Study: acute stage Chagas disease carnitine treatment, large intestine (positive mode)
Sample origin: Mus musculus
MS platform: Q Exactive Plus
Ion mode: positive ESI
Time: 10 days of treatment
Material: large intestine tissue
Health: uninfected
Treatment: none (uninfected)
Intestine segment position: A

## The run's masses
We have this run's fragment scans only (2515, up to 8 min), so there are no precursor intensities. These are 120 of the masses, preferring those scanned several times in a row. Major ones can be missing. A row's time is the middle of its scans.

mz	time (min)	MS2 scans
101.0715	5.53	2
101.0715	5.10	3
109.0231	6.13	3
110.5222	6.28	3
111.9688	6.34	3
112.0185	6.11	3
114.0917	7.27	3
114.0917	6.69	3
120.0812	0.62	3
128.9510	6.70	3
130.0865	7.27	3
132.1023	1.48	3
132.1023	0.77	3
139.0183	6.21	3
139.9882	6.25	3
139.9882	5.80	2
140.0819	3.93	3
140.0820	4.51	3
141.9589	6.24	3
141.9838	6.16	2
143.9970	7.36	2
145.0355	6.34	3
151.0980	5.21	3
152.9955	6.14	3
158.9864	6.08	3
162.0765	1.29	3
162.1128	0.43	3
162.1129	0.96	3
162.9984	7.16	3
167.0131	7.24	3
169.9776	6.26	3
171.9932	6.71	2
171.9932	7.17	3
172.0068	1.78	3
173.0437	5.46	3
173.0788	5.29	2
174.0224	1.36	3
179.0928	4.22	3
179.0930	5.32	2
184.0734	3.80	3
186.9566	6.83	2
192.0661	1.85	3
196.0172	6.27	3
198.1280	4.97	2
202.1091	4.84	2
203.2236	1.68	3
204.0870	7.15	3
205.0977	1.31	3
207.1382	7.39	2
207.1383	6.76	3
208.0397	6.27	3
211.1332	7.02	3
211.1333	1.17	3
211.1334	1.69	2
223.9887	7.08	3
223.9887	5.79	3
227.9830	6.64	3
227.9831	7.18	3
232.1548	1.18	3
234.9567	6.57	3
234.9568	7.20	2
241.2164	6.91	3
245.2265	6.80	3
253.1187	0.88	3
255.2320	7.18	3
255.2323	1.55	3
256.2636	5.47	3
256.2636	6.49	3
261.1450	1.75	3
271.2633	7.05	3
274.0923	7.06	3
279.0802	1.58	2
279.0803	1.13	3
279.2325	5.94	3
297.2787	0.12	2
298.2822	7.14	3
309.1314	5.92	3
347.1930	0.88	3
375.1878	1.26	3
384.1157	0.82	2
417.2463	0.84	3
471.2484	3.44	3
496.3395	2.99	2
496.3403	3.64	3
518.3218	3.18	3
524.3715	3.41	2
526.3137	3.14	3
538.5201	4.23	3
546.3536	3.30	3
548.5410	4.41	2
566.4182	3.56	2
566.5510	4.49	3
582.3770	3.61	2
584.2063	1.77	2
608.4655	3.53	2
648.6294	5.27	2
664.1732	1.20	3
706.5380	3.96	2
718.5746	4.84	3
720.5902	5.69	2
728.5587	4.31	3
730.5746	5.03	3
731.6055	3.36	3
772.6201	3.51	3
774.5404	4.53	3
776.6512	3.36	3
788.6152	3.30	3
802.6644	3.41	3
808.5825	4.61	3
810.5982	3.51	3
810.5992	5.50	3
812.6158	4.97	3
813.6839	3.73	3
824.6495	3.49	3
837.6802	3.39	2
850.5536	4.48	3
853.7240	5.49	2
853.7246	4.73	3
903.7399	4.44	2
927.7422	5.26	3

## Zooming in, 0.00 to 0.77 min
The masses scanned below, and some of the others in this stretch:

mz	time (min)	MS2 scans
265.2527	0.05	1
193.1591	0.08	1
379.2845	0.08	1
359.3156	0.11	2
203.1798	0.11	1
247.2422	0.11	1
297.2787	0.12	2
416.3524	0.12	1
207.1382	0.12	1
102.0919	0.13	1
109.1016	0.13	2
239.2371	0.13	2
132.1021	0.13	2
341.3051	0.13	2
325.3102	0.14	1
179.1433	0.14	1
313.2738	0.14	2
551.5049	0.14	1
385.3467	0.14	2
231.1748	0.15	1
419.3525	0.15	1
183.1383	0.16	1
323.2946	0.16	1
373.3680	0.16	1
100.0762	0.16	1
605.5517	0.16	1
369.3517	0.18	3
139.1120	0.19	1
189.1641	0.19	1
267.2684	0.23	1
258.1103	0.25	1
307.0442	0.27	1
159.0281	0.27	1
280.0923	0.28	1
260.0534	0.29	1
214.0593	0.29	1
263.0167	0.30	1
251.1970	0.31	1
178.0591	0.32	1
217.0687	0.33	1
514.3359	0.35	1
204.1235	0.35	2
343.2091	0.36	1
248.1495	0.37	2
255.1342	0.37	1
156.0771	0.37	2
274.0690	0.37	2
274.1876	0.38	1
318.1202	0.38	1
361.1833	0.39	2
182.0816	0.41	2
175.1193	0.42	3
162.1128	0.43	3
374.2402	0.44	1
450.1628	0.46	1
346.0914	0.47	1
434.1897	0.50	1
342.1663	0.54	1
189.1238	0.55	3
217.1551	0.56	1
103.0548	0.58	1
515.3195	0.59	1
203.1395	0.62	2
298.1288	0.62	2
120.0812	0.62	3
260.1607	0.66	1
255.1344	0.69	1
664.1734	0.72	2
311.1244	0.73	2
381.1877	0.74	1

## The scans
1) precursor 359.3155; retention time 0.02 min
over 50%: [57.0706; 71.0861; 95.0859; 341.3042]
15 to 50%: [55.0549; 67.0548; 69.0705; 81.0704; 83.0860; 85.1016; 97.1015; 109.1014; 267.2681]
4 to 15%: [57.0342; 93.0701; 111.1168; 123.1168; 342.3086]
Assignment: Fragment formulas: 341.3042 C21H41O3+, 95.0859 C7H11+, 81.0704 C6H9+, 71.0861 C5H11+, 67.0548 C5H7+, 57.0706 C4H9+. Ion C21H43O4+, likely [M+H]+ of C21H42O4; structure open. Class: Glycerolipids.

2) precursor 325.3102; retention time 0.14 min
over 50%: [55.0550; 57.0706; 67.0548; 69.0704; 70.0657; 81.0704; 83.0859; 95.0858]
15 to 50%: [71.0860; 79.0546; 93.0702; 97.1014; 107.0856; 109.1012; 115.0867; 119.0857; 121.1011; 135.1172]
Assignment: Fragments with one fitting formula: 95.0858 C7H11+, 81.0704 C6H9+, 69.0704 C5H9+, 67.0548 C5H7+, 57.0706 C4H9+. No formula scored well. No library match.

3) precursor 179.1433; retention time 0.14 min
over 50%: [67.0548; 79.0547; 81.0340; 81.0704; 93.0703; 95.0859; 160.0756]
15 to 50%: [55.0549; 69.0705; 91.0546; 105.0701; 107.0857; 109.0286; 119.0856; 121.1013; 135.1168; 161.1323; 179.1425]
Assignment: Neutral losses: H2O to 161.1323. Fragments: 81.0704 C6H9+, 81.0340 C5H5O+. The ion is C12H19O+. May be an in-source fragment.

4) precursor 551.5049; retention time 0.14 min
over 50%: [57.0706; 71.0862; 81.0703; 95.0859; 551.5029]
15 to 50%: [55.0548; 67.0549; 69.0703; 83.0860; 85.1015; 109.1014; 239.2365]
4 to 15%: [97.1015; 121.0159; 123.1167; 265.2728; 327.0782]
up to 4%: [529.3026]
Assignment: Tentative composition C35H67O4+.

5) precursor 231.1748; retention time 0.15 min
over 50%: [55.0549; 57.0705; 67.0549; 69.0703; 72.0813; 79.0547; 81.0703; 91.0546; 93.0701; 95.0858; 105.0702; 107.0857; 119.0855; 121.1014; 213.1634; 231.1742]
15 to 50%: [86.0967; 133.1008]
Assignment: Fragments with one fitting formula: 95.0858 C7H11+, 93.0701 C7H9+, 91.0546 C7H7+, 81.0703 C6H9+, 67.0549 C5H7+. Commonly read as 91.0546 (benzyl or tropylium), though other structures fit. No formula scored well. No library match.

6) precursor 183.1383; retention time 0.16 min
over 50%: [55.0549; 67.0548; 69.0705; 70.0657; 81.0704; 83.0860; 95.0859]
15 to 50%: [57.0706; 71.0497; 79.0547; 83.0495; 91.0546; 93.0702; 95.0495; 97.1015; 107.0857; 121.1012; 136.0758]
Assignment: Fragments with one fitting formula: 95.0859 C7H11+, 81.0704 C6H9+, 69.0705 C5H9+, 67.0548 C5H7+, 55.0549 C4H7+. No formula scored well. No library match.

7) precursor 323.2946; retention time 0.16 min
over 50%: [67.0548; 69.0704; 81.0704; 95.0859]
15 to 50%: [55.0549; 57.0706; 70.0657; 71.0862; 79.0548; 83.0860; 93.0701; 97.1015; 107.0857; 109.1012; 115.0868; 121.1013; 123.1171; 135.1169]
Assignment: Fragments with one fitting formula: 95.0859 C7H11+, 81.0704 C6H9+, 69.0704 C5H9+, 67.0548 C5H7+, 55.0549 C4H7+. No formula scored well. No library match.

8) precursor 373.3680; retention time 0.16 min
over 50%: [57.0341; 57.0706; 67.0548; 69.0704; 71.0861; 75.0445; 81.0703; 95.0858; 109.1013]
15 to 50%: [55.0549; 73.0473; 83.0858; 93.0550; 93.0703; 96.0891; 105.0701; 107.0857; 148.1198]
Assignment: Tentatively the lipid MG O-20:0 (C23H48O3, [M+H]+).

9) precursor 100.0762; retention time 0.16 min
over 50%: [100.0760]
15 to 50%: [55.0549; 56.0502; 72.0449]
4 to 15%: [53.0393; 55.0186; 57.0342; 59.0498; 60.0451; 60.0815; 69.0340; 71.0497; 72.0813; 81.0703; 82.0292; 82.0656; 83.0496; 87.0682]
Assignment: Neutral losses: NH3 to 83.0496, C2H4 to 72.0449, CH3NO to 55.0549, C2H7N to 55.0186. Assigned product ions: 83.0496 C5H7O+, 72.0449 C3H6NO+, 56.0502 C3H6N+, 55.0549 C4H7+. Ion C5H10NO+, likely [M+H]+ of C5H9NO; structure open.

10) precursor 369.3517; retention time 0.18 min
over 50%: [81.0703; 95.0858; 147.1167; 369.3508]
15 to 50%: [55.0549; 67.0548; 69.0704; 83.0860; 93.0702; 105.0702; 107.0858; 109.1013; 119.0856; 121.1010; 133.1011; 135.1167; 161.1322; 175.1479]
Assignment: Peaks explained: 147.1167 C11H15+, 109.1013 C8H13+, 95.0858 C7H11+, 81.0703 C6H9+. The ion is C27H45+. Class: Steroids and steroid derivatives.

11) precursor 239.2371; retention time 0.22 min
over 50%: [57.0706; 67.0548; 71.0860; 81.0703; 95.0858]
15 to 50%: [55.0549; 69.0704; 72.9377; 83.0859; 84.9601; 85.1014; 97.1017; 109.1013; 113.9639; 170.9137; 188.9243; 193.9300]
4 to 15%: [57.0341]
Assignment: The ion is C16H31O+. Class: Fatty Acyls.

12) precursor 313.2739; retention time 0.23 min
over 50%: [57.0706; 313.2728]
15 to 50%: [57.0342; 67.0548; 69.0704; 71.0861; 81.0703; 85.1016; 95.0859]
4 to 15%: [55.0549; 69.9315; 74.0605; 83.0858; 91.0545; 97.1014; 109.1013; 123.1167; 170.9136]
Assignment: Assigned ions: 95.0859 C7H11+, 85.1016 C6H13+, 71.0861 C5H11+, 57.0706 C4H9+. The ion is C19H37O3+. Class: Glycerolipids.

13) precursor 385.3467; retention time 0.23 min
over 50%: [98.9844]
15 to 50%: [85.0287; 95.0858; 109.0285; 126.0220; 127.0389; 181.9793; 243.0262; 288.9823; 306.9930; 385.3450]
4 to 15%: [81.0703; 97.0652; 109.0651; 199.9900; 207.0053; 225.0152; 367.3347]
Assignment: Ion C27H45O+, likely [M+H]+ of C27H44O; structure open. Some main peaks are unassigned, so the spectrum may be mixed.

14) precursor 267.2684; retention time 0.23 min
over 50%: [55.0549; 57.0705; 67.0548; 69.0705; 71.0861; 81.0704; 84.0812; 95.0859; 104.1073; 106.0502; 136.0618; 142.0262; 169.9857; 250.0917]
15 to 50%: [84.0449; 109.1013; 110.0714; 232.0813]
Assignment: Fragments with one fitting formula: 95.0859 C7H11+, 81.0704 C6H9+, 69.0705 C5H9+, 67.0548 C5H7+, 57.0705 C4H9+. No formula scored well. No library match.

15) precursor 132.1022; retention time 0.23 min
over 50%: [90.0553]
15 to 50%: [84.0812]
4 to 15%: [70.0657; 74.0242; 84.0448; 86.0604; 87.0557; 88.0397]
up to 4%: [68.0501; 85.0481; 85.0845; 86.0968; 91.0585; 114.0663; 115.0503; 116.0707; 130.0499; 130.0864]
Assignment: Ion C6H14NO2+, likely [M+H]+ of C6H13NO2; structure open.
Chance of each structure for C6H13NO2 [M+H]+: Leucine, CC(C)CC(N)C(=O)O (24%) | Isoleucine, CCC(C)C(N)C(=O)O (7%) | 2-(propan-2-ylamino)propanoic acid, CC(C)NC(C)C(=O)O (4%) | something else (65%)

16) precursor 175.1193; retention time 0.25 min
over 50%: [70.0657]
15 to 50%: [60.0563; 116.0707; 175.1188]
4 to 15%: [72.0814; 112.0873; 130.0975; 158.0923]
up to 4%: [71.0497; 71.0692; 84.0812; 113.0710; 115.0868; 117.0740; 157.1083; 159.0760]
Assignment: Assigned product ions: 158.0923 C6H12N3O2+, 130.0975 C5H12N3O+, 116.0707 C5H10NO2+, 112.0873 C5H10N3+, 72.0814 C4H10N+, 70.0657 C4H8N+. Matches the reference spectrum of Arginine. Formula C6H14N4O2, ion [M+H]+, structure N=C(N)NCCCC(N)C(=O)O. Belongs to Organic acids and derivatives / Carboxylic acids and derivatives.

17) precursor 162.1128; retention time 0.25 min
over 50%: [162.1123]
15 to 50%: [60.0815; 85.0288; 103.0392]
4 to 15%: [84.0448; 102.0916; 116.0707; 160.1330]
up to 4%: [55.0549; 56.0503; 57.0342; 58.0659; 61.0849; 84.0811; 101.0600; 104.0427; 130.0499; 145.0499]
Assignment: Fragments: 116.0707 C5H10NO2+, 103.0392 C4H7O3+, 102.0916 C5H12NO+, 85.0288 C4H5O2+, 84.0448 C4H6NO+, 60.0815 C3H10N+. The ion is C7H16NO3+. Class: Organonitrogen compounds.

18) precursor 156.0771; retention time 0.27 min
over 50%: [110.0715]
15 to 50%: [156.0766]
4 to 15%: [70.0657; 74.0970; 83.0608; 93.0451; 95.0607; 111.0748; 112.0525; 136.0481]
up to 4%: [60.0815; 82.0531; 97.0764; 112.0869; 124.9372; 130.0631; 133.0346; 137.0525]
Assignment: Losses: CH2O2 (formic acid (or H2O + CO)) to 110.0715. Marker ions: 110.0715 histidine immonium. C6H9N3O2, [M+H]+: histidine or an isomer (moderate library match). NC(Cc1cnc[nH]1)C(=O)O. Compound class: Organic acids and derivatives > Carboxylic acids and derivatives.

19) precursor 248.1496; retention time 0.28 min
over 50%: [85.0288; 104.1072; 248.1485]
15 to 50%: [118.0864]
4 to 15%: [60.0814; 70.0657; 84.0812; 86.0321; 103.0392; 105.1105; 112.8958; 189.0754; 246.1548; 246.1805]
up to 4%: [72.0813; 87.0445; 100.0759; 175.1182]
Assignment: CAR 4:0;O, C11H21NO5, [M+H]+; acylcarnitine by its class-specific fragments.

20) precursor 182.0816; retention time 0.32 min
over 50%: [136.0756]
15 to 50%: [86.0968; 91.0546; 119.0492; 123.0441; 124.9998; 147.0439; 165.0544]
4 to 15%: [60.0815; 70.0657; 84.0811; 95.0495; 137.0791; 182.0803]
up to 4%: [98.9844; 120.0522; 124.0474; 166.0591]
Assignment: Fragment formulas: 165.0544 C9H9O3+, 147.0439 C9H7O2+, 136.0756 C8H10NO+, 123.0441 C7H7O2+, 119.0492 C8H7O+, 91.0546 C7H7+. The ion is C9H12NO3+. Class: Carboxylic acids and derivatives.

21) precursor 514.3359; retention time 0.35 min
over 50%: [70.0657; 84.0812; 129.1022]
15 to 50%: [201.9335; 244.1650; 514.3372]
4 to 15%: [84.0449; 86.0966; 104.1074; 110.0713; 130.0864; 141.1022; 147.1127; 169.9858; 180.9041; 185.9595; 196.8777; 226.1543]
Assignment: Fragments with one fitting formula: 147.1127 C6H15N2O2+, 110.0713 C5H8N3+, 104.1074 C5H14NO+, 84.0812 C5H10N+, 70.0657 C4H8N+. Commonly read as 84.0812 (lysine or pipecolate immonium), 70.0657 (proline immonium), though other structures fit. No formula scored well. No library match.

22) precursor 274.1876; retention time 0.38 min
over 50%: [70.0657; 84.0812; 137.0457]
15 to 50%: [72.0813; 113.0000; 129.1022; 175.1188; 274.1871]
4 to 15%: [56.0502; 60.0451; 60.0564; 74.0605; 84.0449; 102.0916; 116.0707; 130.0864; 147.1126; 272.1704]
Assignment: Ion C11H24N5O3+, likely [M+H]+ of C11H23N5O3; structure open. Class: Carboxylic acids and derivatives.

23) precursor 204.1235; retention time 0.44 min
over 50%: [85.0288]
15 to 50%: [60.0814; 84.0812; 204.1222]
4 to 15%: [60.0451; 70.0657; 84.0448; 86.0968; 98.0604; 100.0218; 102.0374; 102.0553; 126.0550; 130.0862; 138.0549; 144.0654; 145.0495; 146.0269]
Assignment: The ion is C9H18NO4+.

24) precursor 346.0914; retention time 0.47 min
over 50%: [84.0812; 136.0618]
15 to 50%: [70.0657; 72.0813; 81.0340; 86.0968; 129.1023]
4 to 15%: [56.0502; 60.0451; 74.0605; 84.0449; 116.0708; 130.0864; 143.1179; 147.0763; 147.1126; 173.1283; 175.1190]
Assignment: Ion C11H17N5O6P+, likely [M+H]+ of C11H16N5O6P; structure open. Class: Purine nucleotides. This scan alone may not settle the call.
Chance of each structure for C11H16N5O6P [M+H]+: COP(=O)(O)OCC1OC(n2cnc3c(N)ncnc32)CC1O (12%) | COC1CC(n2cnc3c(N)ncnc32)OC1COP(=O)(O)O (12%) | something else (76%)

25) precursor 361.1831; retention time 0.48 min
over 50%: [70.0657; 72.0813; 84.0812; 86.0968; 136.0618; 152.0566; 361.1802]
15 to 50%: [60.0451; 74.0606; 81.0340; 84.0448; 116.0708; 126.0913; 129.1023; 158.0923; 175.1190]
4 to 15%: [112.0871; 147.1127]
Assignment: Fragments with one fitting formula: 86.0968 C5H12N+, 84.0812 C5H10N+, 84.0448 C4H6NO+, 72.0813 C4H10N+, 70.0657 C4H8N+. Commonly read as 86.0968 (leucine or isoleucine immonium), 84.0812 (lysine or pipecolate immonium), 84.0448 (glutamate or glutamine fragment), though other structures fit. Formula candidates: C13H25N6O6+, score 0.15. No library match.

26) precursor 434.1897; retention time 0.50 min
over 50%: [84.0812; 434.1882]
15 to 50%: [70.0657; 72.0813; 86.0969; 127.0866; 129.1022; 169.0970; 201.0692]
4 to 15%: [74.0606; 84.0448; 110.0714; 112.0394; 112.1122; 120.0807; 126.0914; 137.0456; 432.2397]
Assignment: Ion C17H32N5O4S2+, likely [M+H]+ of C17H31N5O4S2; structure open. This scan alone may not settle the call.

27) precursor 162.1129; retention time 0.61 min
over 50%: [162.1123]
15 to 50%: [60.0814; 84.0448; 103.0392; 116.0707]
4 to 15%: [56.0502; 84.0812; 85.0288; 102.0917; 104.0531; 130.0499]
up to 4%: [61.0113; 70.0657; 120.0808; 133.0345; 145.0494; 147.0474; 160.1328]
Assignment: Assigned product ions: 103.0392 C4H7O3+, 84.0448 C4H6NO+. The ion is C7H16NO3+. Class: Organonitrogen compounds.

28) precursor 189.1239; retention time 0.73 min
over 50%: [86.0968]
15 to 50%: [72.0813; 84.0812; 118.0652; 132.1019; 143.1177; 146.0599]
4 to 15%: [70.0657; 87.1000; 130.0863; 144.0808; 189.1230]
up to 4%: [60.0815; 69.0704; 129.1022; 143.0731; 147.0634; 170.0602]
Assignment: Fragment formulas: 143.1177 C7H15N2O+, 132.1019 C6H14NO2+, 86.0968 C5H12N+, 84.0812 C5H10N+. Ion C8H17N2O3+, likely [M+H]+ of C8H16N2O3; structure open. Class: Carboxylic acids and derivatives.
Chance of each structure for C8H16N2O3 [M+H]+: Gly-Leu, CC(C)CC(NC(=O)CN)C(=O)O (21%) | Gly-Ile, CCC(C)C(NC(=O)CN)C(=O)O (10%) | something else (69%)

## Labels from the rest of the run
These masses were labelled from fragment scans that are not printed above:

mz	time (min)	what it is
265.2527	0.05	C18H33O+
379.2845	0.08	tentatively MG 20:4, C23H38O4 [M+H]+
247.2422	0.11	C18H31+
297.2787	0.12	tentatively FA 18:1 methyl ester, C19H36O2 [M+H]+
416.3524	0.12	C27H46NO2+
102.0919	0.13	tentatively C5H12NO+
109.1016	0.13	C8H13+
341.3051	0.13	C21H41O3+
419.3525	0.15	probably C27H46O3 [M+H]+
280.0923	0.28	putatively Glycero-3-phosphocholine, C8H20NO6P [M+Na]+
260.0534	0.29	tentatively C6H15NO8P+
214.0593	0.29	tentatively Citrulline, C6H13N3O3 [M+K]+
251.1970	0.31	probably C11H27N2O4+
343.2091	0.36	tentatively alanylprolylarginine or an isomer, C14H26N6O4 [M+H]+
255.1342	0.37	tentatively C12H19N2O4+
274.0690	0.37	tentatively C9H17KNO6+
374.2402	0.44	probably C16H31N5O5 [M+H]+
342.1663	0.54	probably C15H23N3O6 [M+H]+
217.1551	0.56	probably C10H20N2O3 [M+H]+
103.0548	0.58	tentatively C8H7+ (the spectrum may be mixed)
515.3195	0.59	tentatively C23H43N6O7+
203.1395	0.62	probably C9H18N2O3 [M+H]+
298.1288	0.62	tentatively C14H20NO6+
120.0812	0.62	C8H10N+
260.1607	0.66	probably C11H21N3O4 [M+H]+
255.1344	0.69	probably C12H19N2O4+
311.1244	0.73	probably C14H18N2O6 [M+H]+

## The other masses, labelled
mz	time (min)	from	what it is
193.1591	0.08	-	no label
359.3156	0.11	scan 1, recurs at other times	probably C21H42O4 [M+H]+ (perhaps background, or a peak's tail)
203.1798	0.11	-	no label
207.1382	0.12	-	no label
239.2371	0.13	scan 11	C16H31O+
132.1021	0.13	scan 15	probably C6H13NO2 [M+H]+
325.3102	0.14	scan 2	no label
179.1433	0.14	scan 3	C12H19O+
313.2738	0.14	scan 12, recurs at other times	C19H37O3+ (perhaps background, or a peak's tail)
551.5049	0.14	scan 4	tentatively C35H67O4+
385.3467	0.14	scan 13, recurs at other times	probably C27H44O [M+H]+ (the spectrum may be mixed) (perhaps background, or a peak's tail)
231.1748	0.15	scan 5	no label
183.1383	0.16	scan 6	no label
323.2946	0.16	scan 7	no label
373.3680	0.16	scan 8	tentatively MG O-20:0, C23H48O3 [M+H]+
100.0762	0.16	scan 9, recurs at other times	probably C5H9NO [M+H]+ (perhaps background, or a peak's tail)
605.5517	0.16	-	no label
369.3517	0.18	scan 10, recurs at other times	C27H45+ (perhaps background, or a peak's tail)
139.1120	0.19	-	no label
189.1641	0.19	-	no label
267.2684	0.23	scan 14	no label
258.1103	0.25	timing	probably [M+H]+ of the molecule that gives 280.0923 (putatively Glycero-3-phosphocholine)
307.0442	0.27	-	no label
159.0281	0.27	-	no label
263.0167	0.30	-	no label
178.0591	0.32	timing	probably [M+Na]+ of the molecule that gives 156.0771 (tentatively histidine or an isomer)
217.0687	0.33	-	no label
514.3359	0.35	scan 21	no label
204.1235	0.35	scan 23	C9H18NO4+
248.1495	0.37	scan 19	CAR 4:0;O, C11H21NO5 [M+H]+
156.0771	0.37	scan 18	tentatively histidine or an isomer, C6H9N3O2 [M+H]+
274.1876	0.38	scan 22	probably C11H23N5O3 [M+H]+
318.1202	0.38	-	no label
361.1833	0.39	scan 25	no label
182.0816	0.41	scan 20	C9H12NO3+
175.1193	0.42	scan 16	putatively Arginine, C6H14N4O2 [M+H]+
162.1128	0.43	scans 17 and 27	C7H16NO3+
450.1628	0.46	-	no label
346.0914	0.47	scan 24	probably C11H16N5O6P [M+H]+
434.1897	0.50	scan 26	probably C17H31N5O4S2 [M+H]+
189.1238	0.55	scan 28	probably C8H16N2O3 [M+H]+
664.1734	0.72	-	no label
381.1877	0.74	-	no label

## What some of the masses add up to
- At 0.28 min, 2 masses probably come from one molecule, putatively Glycero-3-phosphocholine (C8H20NO6P): 280.0923 [M+Na]+ and 258.1103 [M+H]+.
- At 0.37 min, 2 masses probably come from one molecule, tentatively histidine or an isomer (C6H9N3O2): 156.0771 [M+H]+ and 178.0591 [M+Na]+.